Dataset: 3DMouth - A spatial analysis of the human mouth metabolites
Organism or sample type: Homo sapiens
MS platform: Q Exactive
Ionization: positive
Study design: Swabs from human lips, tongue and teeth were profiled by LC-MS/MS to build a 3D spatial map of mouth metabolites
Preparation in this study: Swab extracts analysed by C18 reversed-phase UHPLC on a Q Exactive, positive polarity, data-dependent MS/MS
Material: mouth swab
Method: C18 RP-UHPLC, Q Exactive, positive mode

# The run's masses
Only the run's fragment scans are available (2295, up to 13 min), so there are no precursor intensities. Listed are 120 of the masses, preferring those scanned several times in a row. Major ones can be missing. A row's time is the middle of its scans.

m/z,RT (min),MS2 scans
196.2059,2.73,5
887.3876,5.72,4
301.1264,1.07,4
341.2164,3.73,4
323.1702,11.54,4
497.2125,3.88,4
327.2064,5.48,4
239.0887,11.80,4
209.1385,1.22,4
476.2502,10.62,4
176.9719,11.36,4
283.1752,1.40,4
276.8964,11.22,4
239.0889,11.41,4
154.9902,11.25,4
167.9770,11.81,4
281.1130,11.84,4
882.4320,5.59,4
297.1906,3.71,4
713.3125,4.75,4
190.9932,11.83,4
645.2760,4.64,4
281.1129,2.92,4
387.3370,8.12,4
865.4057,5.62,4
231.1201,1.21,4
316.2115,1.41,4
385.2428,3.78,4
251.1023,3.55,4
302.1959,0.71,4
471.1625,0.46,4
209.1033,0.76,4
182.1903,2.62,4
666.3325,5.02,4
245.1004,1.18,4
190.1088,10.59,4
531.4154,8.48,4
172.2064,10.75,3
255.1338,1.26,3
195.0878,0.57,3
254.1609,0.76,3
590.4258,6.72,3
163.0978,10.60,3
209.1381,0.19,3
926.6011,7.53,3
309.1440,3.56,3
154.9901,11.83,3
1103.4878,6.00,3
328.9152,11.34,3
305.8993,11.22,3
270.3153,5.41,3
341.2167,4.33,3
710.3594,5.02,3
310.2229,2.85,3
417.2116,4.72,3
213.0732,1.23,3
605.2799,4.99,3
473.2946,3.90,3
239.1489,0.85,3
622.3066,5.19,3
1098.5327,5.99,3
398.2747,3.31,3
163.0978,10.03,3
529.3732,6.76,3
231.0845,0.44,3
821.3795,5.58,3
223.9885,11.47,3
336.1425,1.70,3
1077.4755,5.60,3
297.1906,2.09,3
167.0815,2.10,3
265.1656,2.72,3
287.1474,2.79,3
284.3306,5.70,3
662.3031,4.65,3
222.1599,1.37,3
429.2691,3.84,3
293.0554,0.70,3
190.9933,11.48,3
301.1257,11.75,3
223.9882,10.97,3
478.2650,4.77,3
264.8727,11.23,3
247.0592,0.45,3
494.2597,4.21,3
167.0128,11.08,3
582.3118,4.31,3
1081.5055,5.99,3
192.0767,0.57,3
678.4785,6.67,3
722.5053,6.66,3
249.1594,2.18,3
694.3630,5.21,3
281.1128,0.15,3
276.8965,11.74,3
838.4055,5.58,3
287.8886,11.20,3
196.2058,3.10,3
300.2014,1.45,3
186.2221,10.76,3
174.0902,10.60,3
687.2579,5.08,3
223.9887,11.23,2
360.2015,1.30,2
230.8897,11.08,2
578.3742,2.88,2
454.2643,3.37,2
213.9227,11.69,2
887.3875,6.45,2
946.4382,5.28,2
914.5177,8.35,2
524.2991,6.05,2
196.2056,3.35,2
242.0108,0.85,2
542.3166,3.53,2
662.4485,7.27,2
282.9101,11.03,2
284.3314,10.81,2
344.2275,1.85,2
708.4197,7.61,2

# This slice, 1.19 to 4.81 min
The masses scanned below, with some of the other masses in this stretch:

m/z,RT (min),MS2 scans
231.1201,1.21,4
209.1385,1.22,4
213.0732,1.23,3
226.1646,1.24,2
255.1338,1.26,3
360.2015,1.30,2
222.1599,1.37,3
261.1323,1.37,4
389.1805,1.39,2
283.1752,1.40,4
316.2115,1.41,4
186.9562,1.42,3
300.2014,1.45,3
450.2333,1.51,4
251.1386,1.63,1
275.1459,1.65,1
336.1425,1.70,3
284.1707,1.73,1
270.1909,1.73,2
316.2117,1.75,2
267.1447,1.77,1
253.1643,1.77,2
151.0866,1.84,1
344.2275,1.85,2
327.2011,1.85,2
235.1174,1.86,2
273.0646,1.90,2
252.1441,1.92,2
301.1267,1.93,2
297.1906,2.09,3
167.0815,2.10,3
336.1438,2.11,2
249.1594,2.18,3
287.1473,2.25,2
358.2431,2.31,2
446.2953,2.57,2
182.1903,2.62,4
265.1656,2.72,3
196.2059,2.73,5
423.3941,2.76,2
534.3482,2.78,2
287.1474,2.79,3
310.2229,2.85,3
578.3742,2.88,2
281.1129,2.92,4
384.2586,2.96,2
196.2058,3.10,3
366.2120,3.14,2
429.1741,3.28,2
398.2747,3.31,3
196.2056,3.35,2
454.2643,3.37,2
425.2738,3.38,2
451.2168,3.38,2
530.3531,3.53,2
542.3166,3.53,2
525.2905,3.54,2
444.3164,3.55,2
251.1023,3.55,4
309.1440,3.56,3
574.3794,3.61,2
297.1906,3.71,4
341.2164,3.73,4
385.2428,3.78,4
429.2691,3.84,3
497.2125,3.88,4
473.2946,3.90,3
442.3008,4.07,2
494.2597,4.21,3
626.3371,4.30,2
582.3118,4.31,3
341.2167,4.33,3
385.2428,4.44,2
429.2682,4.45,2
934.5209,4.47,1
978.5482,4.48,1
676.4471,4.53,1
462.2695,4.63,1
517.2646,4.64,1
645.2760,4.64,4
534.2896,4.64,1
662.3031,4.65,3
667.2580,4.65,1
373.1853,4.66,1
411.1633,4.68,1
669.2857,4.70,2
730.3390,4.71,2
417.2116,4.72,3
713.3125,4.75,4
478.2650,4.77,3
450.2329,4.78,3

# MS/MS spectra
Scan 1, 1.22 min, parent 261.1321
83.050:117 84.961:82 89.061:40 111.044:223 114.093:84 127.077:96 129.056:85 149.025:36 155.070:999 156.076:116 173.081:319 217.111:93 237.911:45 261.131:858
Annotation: Probably not a sample metabolite as such: magnesium adduct ion, MgC12H19N3O2+. (p = 0.65)

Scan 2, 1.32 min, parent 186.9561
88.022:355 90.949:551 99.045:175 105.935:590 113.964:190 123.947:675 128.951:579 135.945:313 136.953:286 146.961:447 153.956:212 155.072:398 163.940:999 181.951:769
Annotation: Reads as inorganic or metal-containing ion. (p = 0.80)

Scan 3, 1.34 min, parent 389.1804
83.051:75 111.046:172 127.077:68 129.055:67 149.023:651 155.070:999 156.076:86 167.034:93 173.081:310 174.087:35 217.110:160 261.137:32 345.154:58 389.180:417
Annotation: Tentatively 1,4,7,14,17-pentaoxacyclotricosane-8,13,18,23-tetrone, O=C1CCCCC(=O)OCCOC(=O)CCCCC(=O)OCCOCCO1 (C18H28O9, [M+H]+). (p = 0.65).
Assigned peaks:
  389.180 C18H29O9+ precursor
  345.154 C16H25O8+ (C2H4O lost)
  167.034 C8H7O4+
  149.023 C8H5O3+
  129.055 C6H9O3+
  127.077 C7H11O2+
  111.046 C6H7O2+
  83.051 C5H7O+
Ranked candidates for C18H28O9 [M+H]+:
  1,4,7,14,17-pentaoxacyclotricosane-8,13,18,23-tetrone, O=C1CCCCC(=O)OCCOC(=O)CCCCC(=O)OCCOCCO1, p=0.65
  not listed, p=0.35

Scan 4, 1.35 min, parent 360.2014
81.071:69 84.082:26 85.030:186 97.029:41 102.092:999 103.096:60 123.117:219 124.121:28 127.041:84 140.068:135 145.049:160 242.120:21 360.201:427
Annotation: Likely formula C17H29NO7 ([M+H]+, ion C17H30NO7+). This scan alone may not settle the call. (p = 0.84).
Assigned peaks:
  360.201 C17H30NO7+ precursor
  145.049 C6H9O4+
  127.041 C6H7O3+
  123.117 C9H15+
  102.092 C5H12NO+
  97.029 C5H5O2+
  85.030 C4H5O2+
  81.071 C6H9+
Ranked candidates for C17H29NO7 [M+H]+:
  CC1(C)CC(OC(=O)CC(CC(=O)O)C(=O)O)CC(C)(C)N1CCO (in silico), p=0.11
  not listed, p=0.89

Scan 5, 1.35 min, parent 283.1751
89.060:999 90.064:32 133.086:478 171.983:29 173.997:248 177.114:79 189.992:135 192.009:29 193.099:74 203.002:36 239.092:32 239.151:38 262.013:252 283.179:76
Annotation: Tentatively Hexaethylene glycol, OCCOCCOCCOCCOCCOCCO (C12H26O7, [M+H]+). (p = 0.69). Class: Organooxygen compounds.
Assigned peaks:
  283.179 C12H27O7+ precursor
  177.114 C8H17O4+
  89.060 C4H9O2+
Ranked candidates for C12H26O7 [M+H]+:
  Hexaethylene glycol, OCCOCCOCCOCCOCCOCCO, p=0.69
  not listed, p=0.31

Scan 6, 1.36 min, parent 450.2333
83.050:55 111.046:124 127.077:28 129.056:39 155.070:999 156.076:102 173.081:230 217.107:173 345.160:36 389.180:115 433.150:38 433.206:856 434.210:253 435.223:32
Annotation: Likely 1,4,7,14,17,20-hexaoxacyclohexacosane-8,13,21,26-tetrone, O=C1CCCCC(=O)OCCOCCOC(=O)CCCCC(=O)OCCOCCO1 (C20H32O10, [M+NH4]+). (p = 0.74). Class: Carboxylic acids and derivatives.
Assigned peaks:
  433.206 C20H33O10+ (NH3 lost)
  389.180 C18H29O9+ (C2H7NO lost)
  217.107 C10H17O5+
  111.046 C6H7O2+
  83.050 C5H7O+
Ranked candidates for C20H32O10 [M+NH4]+:
  1,4,7,14,17,20-hexaoxacyclohexacosane-8,13,21,26-tetrone, O=C1CCCCC(=O)OCCOCCOC(=O)CCCCC(=O)OCCOCCO1, p=0.74
  not listed, p=0.26

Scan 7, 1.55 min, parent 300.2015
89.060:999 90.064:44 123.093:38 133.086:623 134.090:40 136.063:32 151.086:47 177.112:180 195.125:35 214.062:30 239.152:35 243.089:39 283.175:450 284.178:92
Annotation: This mass peaks at the same time as that of scan 5, and together they fit one molecule, C12H26O7, as [M+H]+ there and [M+NH4]+ here. [M+NH4]+ of C12H26O7: Hexaethylene glycol, OCCOCCOCCOCCOCCOCCO. (p = 0.93). Class: Organooxygen compounds.
Assigned peaks:
  283.175 C12H27O7+ (NH3 lost)
  89.060 C4H9O2+ from *CCOCCO
Ranked candidates for C12H26O7 [M+NH4]+:
  Hexaethylene glycol, OCCOCCOCCOCCOCCOCCO, p=0.93
  not listed, p=0.07

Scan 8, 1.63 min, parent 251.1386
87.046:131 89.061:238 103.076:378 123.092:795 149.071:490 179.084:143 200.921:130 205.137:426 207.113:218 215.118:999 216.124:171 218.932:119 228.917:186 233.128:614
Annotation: Likely formula C13H18N2O3 ([M+H]+, ion C13H19N2O3+). (p = 0.91).
Assigned peaks:
  233.128 C13H17N2O2+ (H2O lost)
  215.118 C13H15N2O+ (2 H2O lost)
  207.113 C11H15N2O2+ (C2H4O lost)
  179.084 C9H11N2O2+ (C4H8O lost)
  149.071 C8H9N2O+
  123.092 C7H11N2+
  103.076 C5H11O2+
  87.046 C4H7O2+

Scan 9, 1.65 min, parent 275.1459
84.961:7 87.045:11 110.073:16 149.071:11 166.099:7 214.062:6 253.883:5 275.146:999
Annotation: The ion is C11H24NaO6+. (p = 0.91). Class: Organooxygen compounds. This ion alone may not settle the call.
Assigned peaks:
  275.146 C11H24NaO6+ precursor
  87.045 C4H7O2+

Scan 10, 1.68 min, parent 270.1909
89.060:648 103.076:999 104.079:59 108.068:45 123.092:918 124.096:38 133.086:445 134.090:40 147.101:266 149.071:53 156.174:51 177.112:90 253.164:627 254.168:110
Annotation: [M+NH4]+ of C11H24O6: 2,5,8,11,14-Pentaoxahexadecan-16-ol, COCCOCCOCCOCCOCCO. (p = 0.91). Class: Organooxygen compounds.
Assigned peaks:
  253.164 C11H25O6+ (NH3 lost)
  177.112 C8H17O4+
  156.174 C10H22N+
  147.101 C7H15O3+ from *CCOCCOCCOC
  103.076 C5H11O2+ from *CCOCCOC
  89.060 C4H9O2+
Ranked candidates for C11H24O6 [M+NH4]+:
  2,5,8,11,14-Pentaoxahexadecan-16-ol, COCCOCCOCCOCCOCCO, p=0.91
  not listed, p=0.09

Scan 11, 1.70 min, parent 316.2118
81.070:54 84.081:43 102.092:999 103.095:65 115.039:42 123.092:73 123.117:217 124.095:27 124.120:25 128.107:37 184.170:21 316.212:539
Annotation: Likely formula C16H29NO5 ([M+H]+, ion C16H30NO5+). (p = 0.92). Class: Fatty Acyls.
Assigned peaks:
  316.212 C16H30NO5+ precursor
  123.117 C9H15+
  115.039 C5H7O3+
  102.092 C5H12NO+
  84.081 C5H10N+
  81.070 C6H9+
Ranked candidates for C16H29NO5 [M+H]+:
  COC(=O)CCC(=O)OCCN1C(C)(C)CC(O)CC1(C)C, p=0.11
  CC1(C)CC(OC(=O)CCCC(=O)O)CC(C)(C)N1CCO (in silico), p=0.03
  COC(=O)CCC(=O)OC1CC(C)(C)N(CCO)C(C)(C)C1 (in silico), p=0.03
  not listed, p=0.83

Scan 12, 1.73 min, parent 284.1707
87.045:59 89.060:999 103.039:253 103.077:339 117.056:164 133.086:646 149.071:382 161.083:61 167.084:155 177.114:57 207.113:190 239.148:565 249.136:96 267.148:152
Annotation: Likely formula C11H22O7 ([M+NH4]+, ion C11H26NO7+). (p = 0.98).
Assigned peaks:
  249.136 C11H21O6+ (H2O + NH3 lost)
  239.148 C10H23O6+ (CH3NO lost)
  177.114 C8H17O4+
  117.056 C5H9O3+
  103.077 C5H11O2+
  103.039 C4H7O3+
  89.060 C4H9O2+
  87.045 C4H7O2+
Ranked candidates for C11H22O7 [M+NH4]+:
  O=COCCOCCOCCOCCOCCO (in silico), p=0.18
  not listed, p=0.82

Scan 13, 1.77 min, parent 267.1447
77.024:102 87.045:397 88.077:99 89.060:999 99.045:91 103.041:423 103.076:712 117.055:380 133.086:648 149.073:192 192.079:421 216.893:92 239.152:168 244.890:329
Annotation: Appears at about the same time as scan 12, and together they fit one molecule, C11H22O7, as [M+NH4]+ there and [M+H]+ here. That would make the ion C11H23O7+.
Assigned peaks:
  239.152 C10H23O6+ (CO lost)
  117.055 C5H9O3+
  103.076 C5H11O2+
  103.041 C4H7O3+
  99.045 C5H7O2+
  89.060 C4H9O2+
  87.045 C4H7O2+
  77.024 C2H5O3+
Ranked candidates for C11H22O7 [M+H]+:
  O=COCCOCCOCCOCCOCCO (in silico), p=0.11
  not listed, p=0.89

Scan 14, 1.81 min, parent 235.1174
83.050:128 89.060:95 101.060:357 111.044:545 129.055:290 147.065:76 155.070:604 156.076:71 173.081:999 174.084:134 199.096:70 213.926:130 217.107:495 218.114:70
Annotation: Likely formula C10H18O6 ([M+H]+, ion C10H19O6+). (p = 0.98). Class: Hydroxy acids and derivatives.
Assigned peaks:
  217.107 C10H17O5+ (H2O lost)
  199.096 C10H15O4+ (2 H2O lost)
  147.065 C6H11O4+ (C4H8O2 lost)
  129.055 C6H9O3+
  111.044 C6H7O2+
  101.060 C5H9O2+
  89.060 C4H9O2+
  83.050 C5H7O+
Ranked candidates for C10H18O6 [M+H]+:
  6-[2-(2-hydroxyethoxy)ethoxy]-6-oxohexanoic acid, O=C(O)CCCCC(=O)OCCOCCO, p=0.52
  bis(2-hydroxyethyl) hexanedioate, O=C(CCCCC(=O)OCCO)OCCO, p=0.18
  not listed, p=0.30

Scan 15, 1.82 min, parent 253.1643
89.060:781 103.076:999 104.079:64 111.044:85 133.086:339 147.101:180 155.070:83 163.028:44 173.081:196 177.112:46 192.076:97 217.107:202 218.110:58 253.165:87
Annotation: Appears at about the same time as scan 10, and together they fit one molecule, C11H24O6, as [M+NH4]+ there and [M+H]+ here. That would make the ion C11H25O6+.
Assigned peaks:
  253.165 C11H25O6+ precursor
  177.112 C8H17O4+ (C3H8O2 lost)
  147.101 C7H15O3+
  111.044 C6H7O2+
  103.076 C5H11O2+
  89.060 C4H9O2+
Ranked candidates for C11H24O6 [M+H]+:
  2,5,8,11,14-Pentaoxahexadecan-16-ol, COCCOCCOCCOCCOCCO, p=0.19
  not listed, p=0.81

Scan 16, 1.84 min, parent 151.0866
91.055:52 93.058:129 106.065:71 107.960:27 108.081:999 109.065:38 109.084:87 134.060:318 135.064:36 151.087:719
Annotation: Likely formula C8H10N2O ([M+H]+, ion C8H11N2O+). (p = 0.99). Class: Benzene and substituted derivatives.
Assigned peaks:
  151.087 C8H11N2O+ precursor
  134.060 C8H8NO+ (NH3 lost)
  108.081 C7H10N+ (HNCO lost)
  106.065 C7H8N+ (CH3NO lost)
  91.055 C7H7+ (CH4N2O lost)
Ranked candidates for C8H10N2O [M+H]+:
  (4-methylphenyl)urea, Cc1ccc(NC(N)=O)cc1, p=0.16
  (3-methylphenyl)urea, Cc1cccc(NC(N)=O)c1, p=0.05
  (2-methylphenyl)urea, Cc1ccccc1NC(N)=O, p=0.05
  not listed, p=0.74

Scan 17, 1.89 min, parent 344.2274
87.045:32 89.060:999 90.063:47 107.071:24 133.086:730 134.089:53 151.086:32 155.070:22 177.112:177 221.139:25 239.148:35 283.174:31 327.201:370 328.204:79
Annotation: [M+NH4]+ of C14H30O8: heptaethylene glycol, OCCOCCOCCOCCOCCOCCOCCO. (p = 0.96). Class: Organooxygen compounds.
Assigned peaks:
  327.201 C14H31O8+ (NH3 lost)
  177.112 C8H17O4+ from *CCOCCOCCOCCO
  89.060 C4H9O2+ from *CCOCCO
Ranked candidates for C14H30O8 [M+NH4]+:
  heptaethylene glycol, OCCOCCOCCOCCOCCOCCOCCO, p=0.96
  not listed, p=0.04

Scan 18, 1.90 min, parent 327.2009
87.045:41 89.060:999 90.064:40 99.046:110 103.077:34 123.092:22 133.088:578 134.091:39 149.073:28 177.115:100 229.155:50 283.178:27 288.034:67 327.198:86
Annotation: Comes out with scan 17, and together they fit one molecule, C14H30O8, as [M+NH4]+ there and [M+H]+ here. So this ion is probably C14H31O8+.
Assigned peaks:
  327.198 C14H31O8+ precursor
  177.115 C8H17O4+
  99.046 C5H7O2+
  89.060 C4H9O2+
  87.045 C4H7O2+

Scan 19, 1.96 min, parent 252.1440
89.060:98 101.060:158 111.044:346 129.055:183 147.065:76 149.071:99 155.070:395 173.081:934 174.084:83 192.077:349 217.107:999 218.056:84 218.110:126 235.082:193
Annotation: Elutes with scan 14, and the two masses fit one molecule, C10H18O6, as [M+H]+ there and [M+NH4]+ here. [M+NH4]+ of C10H18O6; a weak lead is 6-[2-(2-hydroxyethoxy)ethoxy]-6-oxohexanoic acid, O=C(O)CCCCC(=O)OCCOCCO or something close to it. (p = 0.52).
Assigned peaks:
  217.107 C10H17O5+ (H2O + NH3 lost)
  147.065 C6H11O4+
  129.055 C6H9O3+
  111.044 C6H7O2+
  101.060 C5H9O2+
  89.060 C4H9O2+
Ranked candidates for C10H18O6 [M+NH4]+:
  6-[2-(2-hydroxyethoxy)ethoxy]-6-oxohexanoic acid, O=C(O)CCCCC(=O)OCCOCCO, p=0.41
  bis(2-hydroxyethyl) hexanedioate, O=C(CCCCC(=O)OCCO)OCCO, p=0.22
  bis(2-hydroxyethyl) 3-methylpentanedioate, CC(CC(=O)OCCO)CC(=O)OCCO, p=0.04
  not listed, p=0.33

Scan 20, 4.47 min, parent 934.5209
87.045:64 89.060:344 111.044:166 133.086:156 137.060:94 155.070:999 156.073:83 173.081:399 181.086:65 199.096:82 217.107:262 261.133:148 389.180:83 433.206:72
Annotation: Low-mass fragments fit 89.060 C4H9O2+, 87.045 C4H7O2+. Often a marker: 89.060 (polyethylene glycol unit); isomers are possible. Formula: undetermined. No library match.

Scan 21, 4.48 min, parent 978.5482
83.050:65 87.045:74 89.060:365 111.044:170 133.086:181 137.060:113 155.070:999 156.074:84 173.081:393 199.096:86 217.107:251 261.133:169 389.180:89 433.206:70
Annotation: Low-mass fragments fit 89.060 C4H9O2+, 87.045 C4H7O2+. Often a marker: 89.060 (polyethylene glycol unit); isomers are possible. Formula: undetermined. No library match.

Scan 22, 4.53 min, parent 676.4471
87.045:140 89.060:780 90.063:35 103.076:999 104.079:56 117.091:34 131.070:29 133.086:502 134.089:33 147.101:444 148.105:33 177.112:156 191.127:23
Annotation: Likely formula C31H62O14 ([M+NH4]+, ion C31H66NO14+). (p = 0.75).
Assigned peaks:
  177.112 C8H17O4+
  147.101 C7H15O3+
  103.076 C5H11O2+
  89.060 C4H9O2+
  87.045 C4H7O2+

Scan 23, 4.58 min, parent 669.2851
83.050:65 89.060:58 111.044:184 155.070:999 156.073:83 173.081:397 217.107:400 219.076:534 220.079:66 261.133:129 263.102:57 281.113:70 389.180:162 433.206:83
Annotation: Low-mass fragments fit 89.060 C4H9O2+. Formula: undetermined. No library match.

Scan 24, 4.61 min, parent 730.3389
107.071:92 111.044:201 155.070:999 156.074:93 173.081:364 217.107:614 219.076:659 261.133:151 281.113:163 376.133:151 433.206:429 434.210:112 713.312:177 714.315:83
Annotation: Losses from the precursor: NH3 to 713.312. Formula: undetermined. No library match.

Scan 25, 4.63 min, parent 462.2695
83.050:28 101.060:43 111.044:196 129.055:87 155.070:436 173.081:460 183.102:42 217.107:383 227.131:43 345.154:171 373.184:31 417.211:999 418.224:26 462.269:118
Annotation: Losses from the precursor: C2H7N to 417.211. Tentative formulas, best first: C22H40NO9+, score 0.37. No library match.

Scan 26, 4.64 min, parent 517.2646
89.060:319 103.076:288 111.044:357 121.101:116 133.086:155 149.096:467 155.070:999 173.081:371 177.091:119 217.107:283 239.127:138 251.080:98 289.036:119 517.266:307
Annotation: Low-mass fragments fit 89.060 C4H9O2+. Often a marker: 89.060 (polyethylene glycol unit); isomers are possible. Tentative formulas, best first: C26H37N4O7+, score 0.08. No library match.

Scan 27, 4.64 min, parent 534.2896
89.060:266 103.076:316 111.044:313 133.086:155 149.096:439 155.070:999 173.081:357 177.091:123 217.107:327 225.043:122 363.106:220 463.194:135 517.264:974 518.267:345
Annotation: Losses from the precursor: NH3 to 517.264. Low-mass fragments fit 89.060 C4H9O2+. Often a marker: 89.060 (polyethylene glycol unit); isomers are possible. Tentative formulas, best first: C25H44NO11+, score 0.31. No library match.

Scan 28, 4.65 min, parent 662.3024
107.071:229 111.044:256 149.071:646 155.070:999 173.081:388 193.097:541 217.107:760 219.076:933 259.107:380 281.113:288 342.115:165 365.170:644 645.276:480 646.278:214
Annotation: Best ion formula, uncertain: C31H44N5O11+. (p = 0.63).
Assigned peaks:
  645.276 C31H41N4O11+ (NH3 lost)
  259.107 C14H15N2O3+
  219.076 C11H11N2O3+
  193.097 C10H13N2O2+
  149.071 C8H9N2O+
  111.044 C6H7O2+
  107.071 C4H11O3+

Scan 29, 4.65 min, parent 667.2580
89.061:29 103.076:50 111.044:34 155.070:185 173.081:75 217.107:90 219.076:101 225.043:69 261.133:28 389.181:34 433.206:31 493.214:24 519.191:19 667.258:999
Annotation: Low-mass fragments fit 89.061 C4H9O2+. Often a marker: 89.061 (polyethylene glycol unit); isomers are possible. Formula: undetermined. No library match.

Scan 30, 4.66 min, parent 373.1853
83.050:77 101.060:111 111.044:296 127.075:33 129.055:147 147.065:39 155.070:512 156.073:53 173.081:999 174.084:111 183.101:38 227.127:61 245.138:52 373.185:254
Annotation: Likely formula C18H28O8 ([M+H]+, ion C18H29O8+). (p = 0.87).
Assigned peaks:
  373.185 C18H29O8+ precursor
  245.138 C12H21O5+
  227.127 C12H19O4+
  129.055 C6H9O3+
  111.044 C6H7O2+
  101.060 C5H9O2+
  83.050 C5H7O+
Ranked candidates for C18H28O8 [M+H]+:
  O=C1CCCCC(=O)OCCOC(=O)CCCCC(=O)OCCCCO1 (in silico), p=0.12
  O=C1CCCCC(=O)OCCCCOC(=O)CCC(=O)OCCCCO1 (in silico), p=0.03
  not listed, p=0.85

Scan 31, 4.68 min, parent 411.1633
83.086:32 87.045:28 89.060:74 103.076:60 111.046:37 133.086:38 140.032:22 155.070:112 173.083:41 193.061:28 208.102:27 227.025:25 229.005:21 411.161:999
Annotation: Tentatively 1,4,7,14,17-pentaoxacyclotricosane-8,13,18,23-tetrone, O=C1CCCCC(=O)OCCOC(=O)CCCCC(=O)OCCOCCO1 (C18H28O9, [M+Na]+). This ion alone may not settle the call. (p = 0.59).
Assigned peaks:
  411.161 C18H28NaO9+ precursor
  111.046 C6H7O2+
  103.076 C5H11O2+
  89.060 C4H9O2+
  87.045 C4H7O2+
  83.086 C6H11+

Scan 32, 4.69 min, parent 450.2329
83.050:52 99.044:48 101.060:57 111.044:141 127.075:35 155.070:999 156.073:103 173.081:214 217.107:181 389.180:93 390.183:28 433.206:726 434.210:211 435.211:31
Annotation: Likely 1,4,7,14,17,20-hexaoxacyclohexacosane-8,13,21,26-tetrone, O=C1CCCCC(=O)OCCOCCOC(=O)CCCCC(=O)OCCOCCO1 (C20H32O10, [M+NH4]+). (p = 0.74). Class: Carboxylic acids and derivatives.
Assigned peaks:
  433.206 C20H33O10+ (NH3 lost)
  389.180 C18H29O9+ (C2H7NO lost)
  217.107 C10H17O5+
  111.044 C6H7O2+
  101.060 C5H9O2+
  99.044 C5H7O2+
  83.050 C5H7O+
Ranked candidates for C20H32O10 [M+NH4]+:
  1,4,7,14,17,20-hexaoxacyclohexacosane-8,13,21,26-tetrone, O=C1CCCCC(=O)OCCOCCOC(=O)CCCCC(=O)OCCOCCO1, p=0.74
  not listed, p=0.26

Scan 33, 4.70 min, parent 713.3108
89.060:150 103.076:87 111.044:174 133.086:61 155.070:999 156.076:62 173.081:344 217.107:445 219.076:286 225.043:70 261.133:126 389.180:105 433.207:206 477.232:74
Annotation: Low-mass fragments fit 89.060 C4H9O2+. Formula: undetermined. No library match.

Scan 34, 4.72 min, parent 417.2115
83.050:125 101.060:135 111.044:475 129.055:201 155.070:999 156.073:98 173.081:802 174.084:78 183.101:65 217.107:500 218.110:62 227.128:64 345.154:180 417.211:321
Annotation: Likely formula C20H32O9 ([M+H]+, ion C20H33O9+). (p = 0.73).
Assigned peaks:
  417.211 C20H33O9+ precursor
  345.154 C16H25O8+ (C4H8O lost)
  227.128 C12H19O4+
  217.107 C10H17O5+
  183.101 C10H15O3+
  129.055 C6H9O3+
  111.044 C6H7O2+
  101.060 C5H9O2+
  83.050 C5H7O+
Ranked candidates for C20H32O9 [M+H]+:
  O=C1CCCCC(=O)OCCOCCOC(=O)CCCCC(=O)OCCCCO1 (in silico), p=0.12
  CC1CCOC(=O)CCCCC(=O)OCCOCCOC(=O)CCCCC(=O)O1 (in silico), p=0.03
  not listed, p=0.85

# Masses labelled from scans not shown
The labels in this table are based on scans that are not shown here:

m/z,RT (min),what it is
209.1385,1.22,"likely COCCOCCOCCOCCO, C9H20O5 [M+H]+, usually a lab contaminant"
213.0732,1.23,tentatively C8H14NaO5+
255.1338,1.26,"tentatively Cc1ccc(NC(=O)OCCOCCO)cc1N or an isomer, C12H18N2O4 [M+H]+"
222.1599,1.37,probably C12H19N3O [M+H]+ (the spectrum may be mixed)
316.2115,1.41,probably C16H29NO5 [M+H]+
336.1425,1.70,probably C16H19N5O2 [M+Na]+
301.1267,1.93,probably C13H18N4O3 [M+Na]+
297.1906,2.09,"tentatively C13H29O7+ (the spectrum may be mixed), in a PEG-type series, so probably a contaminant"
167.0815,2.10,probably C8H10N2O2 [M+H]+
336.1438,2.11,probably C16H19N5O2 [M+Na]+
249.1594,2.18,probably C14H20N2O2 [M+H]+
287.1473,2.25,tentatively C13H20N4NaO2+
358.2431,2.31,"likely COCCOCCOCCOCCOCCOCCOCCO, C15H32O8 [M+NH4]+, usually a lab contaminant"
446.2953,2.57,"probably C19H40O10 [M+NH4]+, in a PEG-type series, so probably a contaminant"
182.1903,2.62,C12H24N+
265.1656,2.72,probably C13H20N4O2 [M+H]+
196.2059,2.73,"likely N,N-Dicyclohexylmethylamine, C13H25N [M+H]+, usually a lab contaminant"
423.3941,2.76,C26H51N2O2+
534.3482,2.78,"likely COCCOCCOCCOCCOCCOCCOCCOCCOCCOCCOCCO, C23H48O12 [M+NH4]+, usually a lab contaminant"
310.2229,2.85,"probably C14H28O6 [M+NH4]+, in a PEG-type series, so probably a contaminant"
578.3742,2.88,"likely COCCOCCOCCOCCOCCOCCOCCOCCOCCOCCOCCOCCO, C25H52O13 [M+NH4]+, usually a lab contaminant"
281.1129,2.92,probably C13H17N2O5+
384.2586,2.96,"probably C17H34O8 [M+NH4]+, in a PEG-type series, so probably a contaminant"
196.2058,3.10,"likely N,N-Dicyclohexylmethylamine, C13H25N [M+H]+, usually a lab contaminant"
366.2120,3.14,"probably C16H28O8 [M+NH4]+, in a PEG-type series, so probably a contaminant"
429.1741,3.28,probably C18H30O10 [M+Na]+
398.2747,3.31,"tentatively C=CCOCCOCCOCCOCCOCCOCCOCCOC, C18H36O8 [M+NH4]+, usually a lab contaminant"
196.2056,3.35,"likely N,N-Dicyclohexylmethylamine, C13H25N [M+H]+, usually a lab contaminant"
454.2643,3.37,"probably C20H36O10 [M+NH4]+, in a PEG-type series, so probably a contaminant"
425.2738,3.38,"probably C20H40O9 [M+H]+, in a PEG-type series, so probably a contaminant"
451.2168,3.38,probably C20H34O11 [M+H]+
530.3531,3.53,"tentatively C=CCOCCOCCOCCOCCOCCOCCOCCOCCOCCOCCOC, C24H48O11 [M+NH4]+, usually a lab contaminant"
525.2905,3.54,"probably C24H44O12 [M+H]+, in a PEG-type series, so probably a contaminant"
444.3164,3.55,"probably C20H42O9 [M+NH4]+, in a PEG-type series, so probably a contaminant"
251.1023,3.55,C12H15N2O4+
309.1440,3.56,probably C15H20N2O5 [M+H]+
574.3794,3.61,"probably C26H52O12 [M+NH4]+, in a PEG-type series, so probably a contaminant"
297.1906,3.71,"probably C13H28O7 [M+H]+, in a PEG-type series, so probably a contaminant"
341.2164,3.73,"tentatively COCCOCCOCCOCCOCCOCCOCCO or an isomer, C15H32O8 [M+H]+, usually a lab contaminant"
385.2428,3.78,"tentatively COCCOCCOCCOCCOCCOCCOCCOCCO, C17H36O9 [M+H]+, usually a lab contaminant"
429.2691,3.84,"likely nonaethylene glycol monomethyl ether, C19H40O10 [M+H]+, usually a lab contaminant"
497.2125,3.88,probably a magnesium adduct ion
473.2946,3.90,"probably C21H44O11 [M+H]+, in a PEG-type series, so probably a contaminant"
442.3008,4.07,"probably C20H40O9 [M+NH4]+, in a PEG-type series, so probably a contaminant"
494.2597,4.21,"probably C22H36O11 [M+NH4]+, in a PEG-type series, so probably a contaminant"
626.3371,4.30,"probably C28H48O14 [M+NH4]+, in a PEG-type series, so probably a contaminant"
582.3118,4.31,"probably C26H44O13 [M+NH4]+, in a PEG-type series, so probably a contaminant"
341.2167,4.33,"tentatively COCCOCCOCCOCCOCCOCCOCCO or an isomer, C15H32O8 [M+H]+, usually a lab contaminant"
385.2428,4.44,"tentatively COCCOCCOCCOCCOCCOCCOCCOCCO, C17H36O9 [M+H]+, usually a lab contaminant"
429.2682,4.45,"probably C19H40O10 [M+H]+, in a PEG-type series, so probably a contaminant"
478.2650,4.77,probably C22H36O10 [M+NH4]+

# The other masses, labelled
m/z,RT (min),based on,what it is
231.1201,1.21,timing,"probably [M+Na]+ of the molecule that gives 209.1385 (likely COCCOCCOCCOCCO), usually a lab contaminant"
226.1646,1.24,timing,"probably [M+NH4]+ of the molecule that gives 209.1385 (likely COCCOCCOCCOCCO), usually a lab contaminant"
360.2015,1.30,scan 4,probably C17H29NO7 [M+H]+
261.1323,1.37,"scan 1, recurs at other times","probably a magnesium adduct ion (perhaps background, or a peak's tail)"
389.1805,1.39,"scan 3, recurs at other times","tentatively 1,4,7,14,17-pentaoxacyclotricosane-8,13,18,23-tetrone, C18H28O9 [M+H]+, usually a lab contaminant (perhaps background, or a peak's tail)"
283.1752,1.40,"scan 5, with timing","probably [M+H]+ of the molecule that gives 300.2014 (Hexaethylene glycol), usually a lab contaminant"
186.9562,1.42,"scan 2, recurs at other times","probably an inorganic or metal-containing ion (perhaps background, or a peak's tail)"
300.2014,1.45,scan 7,"Hexaethylene glycol, C12H26O7 [M+NH4]+, usually a lab contaminant"
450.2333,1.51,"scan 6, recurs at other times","likely 1,4,7,14,17,20-hexaoxacyclohexacosane-8,13,21,26-tetrone, C20H32O10 [M+NH4]+, usually a lab contaminant (perhaps background, or a peak's tail)"
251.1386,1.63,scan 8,probably C13H18N2O3 [M+H]+
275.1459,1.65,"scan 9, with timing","probably [M+Na]+ of the molecule that gives 270.1909 (2,5,8,11,14-Pentaoxahexadecan-16-ol), usually a lab contaminant"
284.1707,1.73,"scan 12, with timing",probably [M+NH4]+ of the molecule that gives 267.1447 (C11H22O7)
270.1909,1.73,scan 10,"2,5,8,11,14-Pentaoxahexadecan-16-ol, C11H24O6 [M+NH4]+, usually a lab contaminant"
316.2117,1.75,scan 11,probably C16H29NO5 [M+H]+
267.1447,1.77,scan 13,probably C11H22O7 [M+H]+
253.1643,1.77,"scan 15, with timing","probably [M+H]+ of the molecule that gives 270.1909 (2,5,8,11,14-Pentaoxahexadecan-16-ol), usually a lab contaminant"
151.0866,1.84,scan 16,probably C8H10N2O [M+H]+
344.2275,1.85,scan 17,"heptaethylene glycol, C14H30O8 [M+NH4]+, usually a lab contaminant"
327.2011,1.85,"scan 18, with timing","probably [M+H]+ of the molecule that gives 344.2275 (heptaethylene glycol), usually a lab contaminant"
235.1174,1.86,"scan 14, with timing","probably [M+H]+ of the molecule that gives 252.1441 (C10H18O6), usually a lab contaminant"
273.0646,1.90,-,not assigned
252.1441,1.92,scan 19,"tentatively 6-[2-(2-hydroxyethoxy)ethoxy]-6-oxohexanoic acid or an isomer, C10H18O6 [M+NH4]+, usually a lab contaminant"
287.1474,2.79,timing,probably [M+Na]+ of the molecule that gives 265.1656 (C13H20N4O2)
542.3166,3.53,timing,"probably [M+NH4]+ of the molecule that gives 525.2905 (C24H44O12), in a PEG-type series, so probably a contaminant"
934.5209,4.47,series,"probably a PEG-type polymer or detergent, in a series with steps of C2H4O"
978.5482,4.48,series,"probably a PEG-type polymer or detergent, in a series with steps of C2H4O"
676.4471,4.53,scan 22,"probably C31H62O14 [M+NH4]+, in a PEG-type series, so probably a contaminant"
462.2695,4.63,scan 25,not assigned
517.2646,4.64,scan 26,not assigned
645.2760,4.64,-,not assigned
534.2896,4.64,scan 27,not assigned
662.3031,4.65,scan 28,tentatively C31H44N5O11+
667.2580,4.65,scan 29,not assigned
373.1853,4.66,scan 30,probably C18H28O8 [M+H]+
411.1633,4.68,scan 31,"tentatively 1,4,7,14,17-pentaoxacyclotricosane-8,13,18,23-tetrone, C18H28O9 [M+Na]+, usually a lab contaminant"
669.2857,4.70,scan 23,not assigned
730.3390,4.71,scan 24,not assigned
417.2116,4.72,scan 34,probably C20H32O9 [M+H]+
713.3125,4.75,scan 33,not assigned
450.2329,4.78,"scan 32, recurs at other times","likely 1,4,7,14,17,20-hexaoxacyclohexacosane-8,13,21,26-tetrone, C20H32O10 [M+NH4]+, usually a lab contaminant (perhaps background, or a peak's tail)"

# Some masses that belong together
- At 1.22 min, 3 masses probably come from one molecule, likely COCCOCCOCCOCCO (C9H20O5), usually a lab contaminant: 209.1385 [M+H]+, 231.1201 [M+Na]+ and 226.1646 [M+NH4]+.
- At 1.45 min, 2 masses probably come from one molecule, Hexaethylene glycol (C12H26O7), usually a lab contaminant: 300.2014 [M+NH4]+ and 283.1752 [M+H]+.
- At 1.73 min, 3 masses probably come from one molecule, 2,5,8,11,14-Pentaoxahexadecan-16-ol (C11H24O6), usually a lab contaminant: 270.1909 [M+NH4]+, 253.1643 [M+H]+ and 275.1459 [M+Na]+.
- At 1.77 min, 2 masses probably come from one molecule, C11H22O7: 267.1447 [M+H]+ and 284.1707 [M+NH4]+.
- At 1.85 min, 2 masses probably come from one molecule, heptaethylene glycol (C14H30O8), usually a lab contaminant: 344.2275 [M+NH4]+ and 327.2011 [M+H]+.
- At 1.92 min, 2 masses probably come from one molecule, tentatively 6-[2-(2-hydroxyethoxy)ethoxy]-6-oxohexanoic acid or an isomer (C10H18O6), usually a lab contaminant: 252.1441 [M+NH4]+ and 235.1174 [M+H]+.
- At 2.72 min, 2 masses probably come from one molecule, C13H20N4O2: 265.1656 [M+H]+ and 287.1474 [M+Na]+.
- At 3.54 min, 2 masses probably come from one molecule, C24H44O12, in a PEG-type series, so probably a contaminant: 525.2905 [M+H]+ and 542.3166 [M+NH4]+.